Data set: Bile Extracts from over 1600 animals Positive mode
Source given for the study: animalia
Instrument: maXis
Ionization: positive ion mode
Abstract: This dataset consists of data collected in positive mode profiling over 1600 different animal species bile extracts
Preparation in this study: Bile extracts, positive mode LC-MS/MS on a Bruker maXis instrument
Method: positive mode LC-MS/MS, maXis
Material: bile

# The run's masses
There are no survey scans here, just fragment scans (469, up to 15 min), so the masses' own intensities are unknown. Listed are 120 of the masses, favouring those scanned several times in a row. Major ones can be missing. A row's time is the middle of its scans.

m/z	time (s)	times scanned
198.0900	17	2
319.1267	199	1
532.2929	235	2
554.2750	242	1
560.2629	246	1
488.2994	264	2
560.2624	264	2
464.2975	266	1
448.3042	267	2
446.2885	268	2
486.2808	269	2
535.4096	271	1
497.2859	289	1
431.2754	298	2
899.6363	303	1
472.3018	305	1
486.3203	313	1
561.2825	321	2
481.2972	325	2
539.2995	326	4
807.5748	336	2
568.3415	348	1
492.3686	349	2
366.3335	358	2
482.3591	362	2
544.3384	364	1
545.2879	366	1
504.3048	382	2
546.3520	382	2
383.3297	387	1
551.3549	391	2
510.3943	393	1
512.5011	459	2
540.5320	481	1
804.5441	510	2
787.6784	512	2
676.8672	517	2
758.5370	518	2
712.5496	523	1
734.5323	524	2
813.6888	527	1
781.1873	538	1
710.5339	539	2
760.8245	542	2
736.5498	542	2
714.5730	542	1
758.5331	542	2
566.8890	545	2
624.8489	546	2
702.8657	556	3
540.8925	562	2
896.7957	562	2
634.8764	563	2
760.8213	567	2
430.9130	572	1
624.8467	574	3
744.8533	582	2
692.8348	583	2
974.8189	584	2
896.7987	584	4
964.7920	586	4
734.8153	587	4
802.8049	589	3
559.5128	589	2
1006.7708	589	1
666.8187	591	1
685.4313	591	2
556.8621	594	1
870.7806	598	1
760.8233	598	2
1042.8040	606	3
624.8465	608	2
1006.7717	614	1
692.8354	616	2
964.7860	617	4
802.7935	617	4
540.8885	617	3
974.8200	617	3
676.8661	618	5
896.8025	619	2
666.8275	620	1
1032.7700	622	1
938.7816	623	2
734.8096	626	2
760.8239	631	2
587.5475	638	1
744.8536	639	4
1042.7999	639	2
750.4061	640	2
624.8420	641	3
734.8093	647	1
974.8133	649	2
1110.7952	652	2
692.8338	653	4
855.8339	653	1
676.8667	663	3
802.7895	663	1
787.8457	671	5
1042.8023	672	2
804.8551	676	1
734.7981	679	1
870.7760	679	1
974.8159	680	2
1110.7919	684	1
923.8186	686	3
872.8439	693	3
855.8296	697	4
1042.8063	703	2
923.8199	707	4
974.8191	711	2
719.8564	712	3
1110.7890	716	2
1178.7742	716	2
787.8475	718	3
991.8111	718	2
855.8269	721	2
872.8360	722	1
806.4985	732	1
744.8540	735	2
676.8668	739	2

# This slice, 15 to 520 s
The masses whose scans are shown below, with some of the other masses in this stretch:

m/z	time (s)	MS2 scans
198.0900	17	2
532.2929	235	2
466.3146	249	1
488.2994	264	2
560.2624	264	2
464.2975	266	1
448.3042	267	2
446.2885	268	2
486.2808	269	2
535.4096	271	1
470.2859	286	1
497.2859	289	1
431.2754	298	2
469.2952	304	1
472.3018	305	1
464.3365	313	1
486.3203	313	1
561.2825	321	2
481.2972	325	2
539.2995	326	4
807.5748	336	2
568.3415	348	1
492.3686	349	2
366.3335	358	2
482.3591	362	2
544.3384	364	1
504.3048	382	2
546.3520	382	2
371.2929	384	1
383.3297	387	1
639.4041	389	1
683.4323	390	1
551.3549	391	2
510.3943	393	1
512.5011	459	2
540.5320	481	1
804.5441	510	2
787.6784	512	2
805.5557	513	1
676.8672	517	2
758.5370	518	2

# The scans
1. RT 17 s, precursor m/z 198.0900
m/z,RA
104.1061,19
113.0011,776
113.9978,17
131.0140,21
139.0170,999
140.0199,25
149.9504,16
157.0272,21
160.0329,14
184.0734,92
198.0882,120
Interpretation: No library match. Tentative formulas, best first: C5H16N3O3S+, score 0.45; C6H17NO4P+, score 0.09. Losses from the precursor: C3H9N to 139.0170.

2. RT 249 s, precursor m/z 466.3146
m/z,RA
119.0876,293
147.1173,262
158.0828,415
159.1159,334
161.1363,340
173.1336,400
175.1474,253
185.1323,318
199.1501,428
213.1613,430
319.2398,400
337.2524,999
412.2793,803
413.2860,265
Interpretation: [M+H]+ of C26H43NO6; probably glycohyocholic acid, CC(CCC(=O)NCC(=O)O)C1CCC2C3C(O)C(O)C4CC(O)CCC4(C)C3CCC12C or a near isomer. Likely class: Steroids and steroid derivatives.
Annotated peaks:
- 147.1173 C11H15+
- 158.0828 C7H12NO3+
- 159.1159 C12H15+
- 173.1336 C13H17+
- 175.1474 C13H19+
- 185.1323 C14H17+
- 199.1501 C15H19+
- 213.1613 C16H21+
- 319.2398 C24H31+
- 337.2524 C24H33O+
- 413.2860 C23H41O6+
Candidates for C26H43NO6 [M+H]+, with the chance of each:
- glycohyocholic acid, CC(CCC(=O)NCC(=O)O)C1CCC2C3C(O)C(O)C4CC(O)CCC4(C)C3CCC12C 0.20
- CC(CCC(=O)NCC(=O)O)C1CCC2C3(O)CCC4CC(O)CCC4(C)C3CC(O)C12C 0.04
- other 0.76

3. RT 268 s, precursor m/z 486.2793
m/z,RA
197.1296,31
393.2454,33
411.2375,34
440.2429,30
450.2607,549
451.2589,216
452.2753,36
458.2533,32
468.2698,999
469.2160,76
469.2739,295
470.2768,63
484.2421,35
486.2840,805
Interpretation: Likely formula C26H41NO6 ([M+Na]+, ion C26H41NNaO6+). A better scan would help confirm this.
Annotated peaks:
- 468.2698 C26H39NNaO5+
- 486.2840 precursor

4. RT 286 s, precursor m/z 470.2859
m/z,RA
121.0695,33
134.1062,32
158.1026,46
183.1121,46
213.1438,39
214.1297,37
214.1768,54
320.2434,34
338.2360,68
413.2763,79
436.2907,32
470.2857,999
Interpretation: Best ion formula, uncertain: C26H41NNaO5+. A better scan would help confirm this.

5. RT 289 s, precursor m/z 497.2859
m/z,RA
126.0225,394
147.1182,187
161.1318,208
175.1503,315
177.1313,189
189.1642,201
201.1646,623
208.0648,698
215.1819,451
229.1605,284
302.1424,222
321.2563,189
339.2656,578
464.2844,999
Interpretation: Likely formula C27H48O8S ([M+H-2H2O]+, ion C27H45O6S+). Likely class: Steroids and steroid derivatives. A better scan would help confirm this.
Annotated peaks:
- 161.1318 C12H17+
- 175.1503 C10H23S+
- 177.1313 C9H21OS+
- 189.1642 C14H21+
- 215.1819 C13H27S+
- 321.2563 C24H33+
- 339.2656 C24H35O+

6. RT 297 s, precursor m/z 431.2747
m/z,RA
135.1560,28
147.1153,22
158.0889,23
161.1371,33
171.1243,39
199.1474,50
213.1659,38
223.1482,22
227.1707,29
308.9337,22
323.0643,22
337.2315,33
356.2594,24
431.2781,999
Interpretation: Best ion formula, uncertain: C24H40NaO5+. A better scan would help confirm this.

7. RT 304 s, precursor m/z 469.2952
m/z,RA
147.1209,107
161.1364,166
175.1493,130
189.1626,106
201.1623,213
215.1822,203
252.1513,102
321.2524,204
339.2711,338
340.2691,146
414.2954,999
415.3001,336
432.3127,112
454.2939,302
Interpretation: Best ion formula, uncertain: C27H42NaO5+. This ion alone may not settle the call. Much of the strong signal is not assigned to this ion.

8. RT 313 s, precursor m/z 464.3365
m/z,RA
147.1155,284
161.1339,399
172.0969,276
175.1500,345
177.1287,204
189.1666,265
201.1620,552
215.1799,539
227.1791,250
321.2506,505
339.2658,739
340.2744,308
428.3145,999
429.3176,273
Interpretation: Ala-DCA, CC(NC(=O)CCC(C)C1CCC2C3CCC4CC(O)CCC4(C)C3CC(O)C12C)C(=O)O or a close isomer (C27H45NO5, [M+H]+). Likely class: Steroids and steroid derivatives.
Annotated peaks:
- 147.1155 C11H15+
- 161.1339 C12H17+
- 172.0969 C8H14NO3+
- 177.1287 C12H17O+
- 201.1620 C15H21+
- 215.1799 C16H23+
- 227.1791 C17H23+
- 339.2658 C24H35O+
- 428.3145 C27H42NO3+
Candidates for C27H45NO5 [M+H]+, with the chance of each:
- Ala-DCA, CC(NC(=O)CCC(C)C1CCC2C3CCC4CC(O)CCC4(C)C3CC(O)C12C)C(=O)O 0.16
- CC(CCC(=O)N(C)CC(=O)O)C1CCC2C3C(O)CC4CCCCC4(C)C3CC(O)C12C 0.04
- CC(CCC(=O)N(C)CC(=O)O)C1CCC2C3CCC4CC(O)CCC4(C)C3CC(O)C12C 0.03
- other 0.77

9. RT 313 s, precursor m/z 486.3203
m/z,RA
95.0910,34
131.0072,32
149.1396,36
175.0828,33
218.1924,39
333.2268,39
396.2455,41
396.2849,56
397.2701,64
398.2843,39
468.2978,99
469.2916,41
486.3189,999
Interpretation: Comes out with scan 8, and the two masses fit one molecule, C27H45NO5, as [M+H]+ there and [M+Na]+ here. That would make the ion C27H45NNaO5+.
Annotated peaks:
- 218.1924 C15H24N+
- 469.2916 C27H42NaO5+
- 486.3189 precursor

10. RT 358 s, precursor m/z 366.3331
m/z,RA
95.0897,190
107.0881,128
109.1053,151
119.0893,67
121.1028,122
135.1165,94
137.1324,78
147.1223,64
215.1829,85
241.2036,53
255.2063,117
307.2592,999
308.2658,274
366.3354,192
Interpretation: Likely formula C23H44NO2 ([M]+, ion C23H44NO2+). A better scan would help confirm this.
Annotated peaks:
- 121.1028 C9H13+
- 135.1165 C10H15+
- 137.1324 C10H17+
- 307.2592 C20H35O2+
- 366.3354 precursor

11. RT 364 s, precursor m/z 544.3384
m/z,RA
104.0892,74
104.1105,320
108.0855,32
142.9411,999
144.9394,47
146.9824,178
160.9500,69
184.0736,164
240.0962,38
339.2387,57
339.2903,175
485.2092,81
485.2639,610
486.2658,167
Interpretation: Best ion formula, uncertain: C26H52NNaO7P+. A better scan would help confirm this. Much of the strong signal is not assigned to this ion.

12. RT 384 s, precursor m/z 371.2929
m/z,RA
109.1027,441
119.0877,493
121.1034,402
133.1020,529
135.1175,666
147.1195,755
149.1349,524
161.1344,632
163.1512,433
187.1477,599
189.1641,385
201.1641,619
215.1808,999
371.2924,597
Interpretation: [M+H-2H2O]+ of C25H42O4; probably Methyl Deoxycholate, COC(=O)CCC(C)C1CCC2C3CCC4CC(O)CCC4(C)C3CC(O)C12C or a near isomer. Likely class: Steroids and steroid derivatives.
Annotated peaks:
- 109.1027 C8H13+
- 133.1020 C10H13+
- 135.1175 C10H15+
- 187.1477 C14H19+
- 189.1641 C14H21+
- 201.1641 C15H21+
- 215.1808 C16H23+
- 371.2924 precursor
Candidates, with the chance of each:
- Methyl Deoxycholate, COC(=O)CCC(C)C1CCC2C3CCC4CC(O)CCC4(C)C3CC(O)C12C as [M+H-2H2O]+ 0.46
- COC(=O)CCC(C)C1CCC2C3C(O)CC4CC(O)CCC4(C)C3CCC12C as [M+H-2H2O]+ 0.06
- COC(=O)CCC(C)C1CCC2C3CCC4C=CCCC4(C)C3CC(O)C12C as [M+H-H2O]+ 0.05
- COC(=O)CCC(C)C1CCC2C3CCC4CC(O)CCC4(C)C3C(O)CC12C as [M+H-2H2O]+ 0.05
- CC(CCC(=O)O)C1(C)CCC2C3C(O)CC4CC(O)CCC4(C)C3CCC21C as [M+H-2H2O]+ 0.03
- other 0.35

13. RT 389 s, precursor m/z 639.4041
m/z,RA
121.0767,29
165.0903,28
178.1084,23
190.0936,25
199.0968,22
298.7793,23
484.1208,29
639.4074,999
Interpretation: Best ion formula, uncertain: C33H60NaO10+. This ion alone may not settle the call.

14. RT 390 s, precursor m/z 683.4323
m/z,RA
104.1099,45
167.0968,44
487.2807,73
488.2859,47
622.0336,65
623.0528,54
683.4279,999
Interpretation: The ion is C35H64NaO11+. This ion alone may not settle the call.

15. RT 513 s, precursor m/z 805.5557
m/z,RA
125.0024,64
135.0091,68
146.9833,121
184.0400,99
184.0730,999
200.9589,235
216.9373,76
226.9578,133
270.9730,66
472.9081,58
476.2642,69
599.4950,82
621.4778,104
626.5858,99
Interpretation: Best ion formula, uncertain: C46H79NO8P+. The selected precursor is its M+1 isotope peak.

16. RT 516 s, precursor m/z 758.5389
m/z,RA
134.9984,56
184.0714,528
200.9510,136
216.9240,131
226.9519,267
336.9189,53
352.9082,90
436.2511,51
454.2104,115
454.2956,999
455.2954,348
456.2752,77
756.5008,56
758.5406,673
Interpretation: Best ion formula, uncertain: C41H77NO9P+.
Annotated peaks:
- 184.0714 C5H15NO4P+
- 456.2752 C20H43NO8P+
- 758.5406 precursor

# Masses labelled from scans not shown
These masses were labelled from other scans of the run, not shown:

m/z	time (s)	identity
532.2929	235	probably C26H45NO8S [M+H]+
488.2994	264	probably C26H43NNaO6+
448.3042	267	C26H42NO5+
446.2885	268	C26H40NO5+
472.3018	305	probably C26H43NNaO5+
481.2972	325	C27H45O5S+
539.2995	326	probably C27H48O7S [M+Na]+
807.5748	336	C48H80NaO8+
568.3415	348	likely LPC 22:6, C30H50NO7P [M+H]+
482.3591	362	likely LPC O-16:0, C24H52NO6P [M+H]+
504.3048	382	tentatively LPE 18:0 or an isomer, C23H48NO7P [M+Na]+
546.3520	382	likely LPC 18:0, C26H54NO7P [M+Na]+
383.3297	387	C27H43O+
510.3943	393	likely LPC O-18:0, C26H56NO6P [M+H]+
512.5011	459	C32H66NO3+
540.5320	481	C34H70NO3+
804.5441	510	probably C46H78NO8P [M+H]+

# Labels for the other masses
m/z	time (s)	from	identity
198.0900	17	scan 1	unknown
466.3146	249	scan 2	likely glycohyocholic acid or an isomer, C26H43NO6 [M+H]+
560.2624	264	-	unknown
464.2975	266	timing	probably [M+H]+ of the molecule that gives 486.2808 (C26H41NO6)
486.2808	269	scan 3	probably C26H41NO6 [M+Na]+
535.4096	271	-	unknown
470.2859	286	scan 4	tentatively C26H41NNaO5+
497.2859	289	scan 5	probably C27H48O8S [M+H-2H2O]+
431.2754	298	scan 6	tentatively C24H40NaO5+
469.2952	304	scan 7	tentatively C27H42NaO5+ (the spectrum may be mixed)
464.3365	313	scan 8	Ala-DCA or an isomer, C27H45NO5 [M+H]+
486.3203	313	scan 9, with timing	probably [M+Na]+ of the molecule that gives 464.3365 (Ala-DCA or an isomer)
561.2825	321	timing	probably [M+2Na-H]+ of the molecule that gives 539.2995 (C27H48O7S)
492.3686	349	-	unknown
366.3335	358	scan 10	probably C23H44NO2 [M]+
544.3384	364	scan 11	tentatively C26H52NNaO7P+ (the spectrum may be mixed)
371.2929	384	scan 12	likely Methyl Deoxycholate or an isomer, C25H42O4 [M+H-2H2O]+
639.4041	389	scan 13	tentatively C33H60NaO10+
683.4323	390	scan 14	probably C35H64NaO11+
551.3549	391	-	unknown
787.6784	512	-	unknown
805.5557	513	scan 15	perhaps an isotope peak of C46H79NO8P+
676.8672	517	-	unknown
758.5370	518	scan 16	tentatively C41H77NO9P+

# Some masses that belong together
- At 269 s, 2 masses probably come from one molecule, C26H41NO6: 486.2808 [M+Na]+ and 464.2975 [M+H]+.
- At 313 s, 2 masses probably come from one molecule, Ala-DCA or an isomer (C27H45NO5): 464.3365 [M+H]+ and 486.3203 [M+Na]+.
- At 326 s, 2 masses probably come from one molecule, C27H48O7S: 539.2995 [M+Na]+ and 561.2825 [M+2Na-H]+.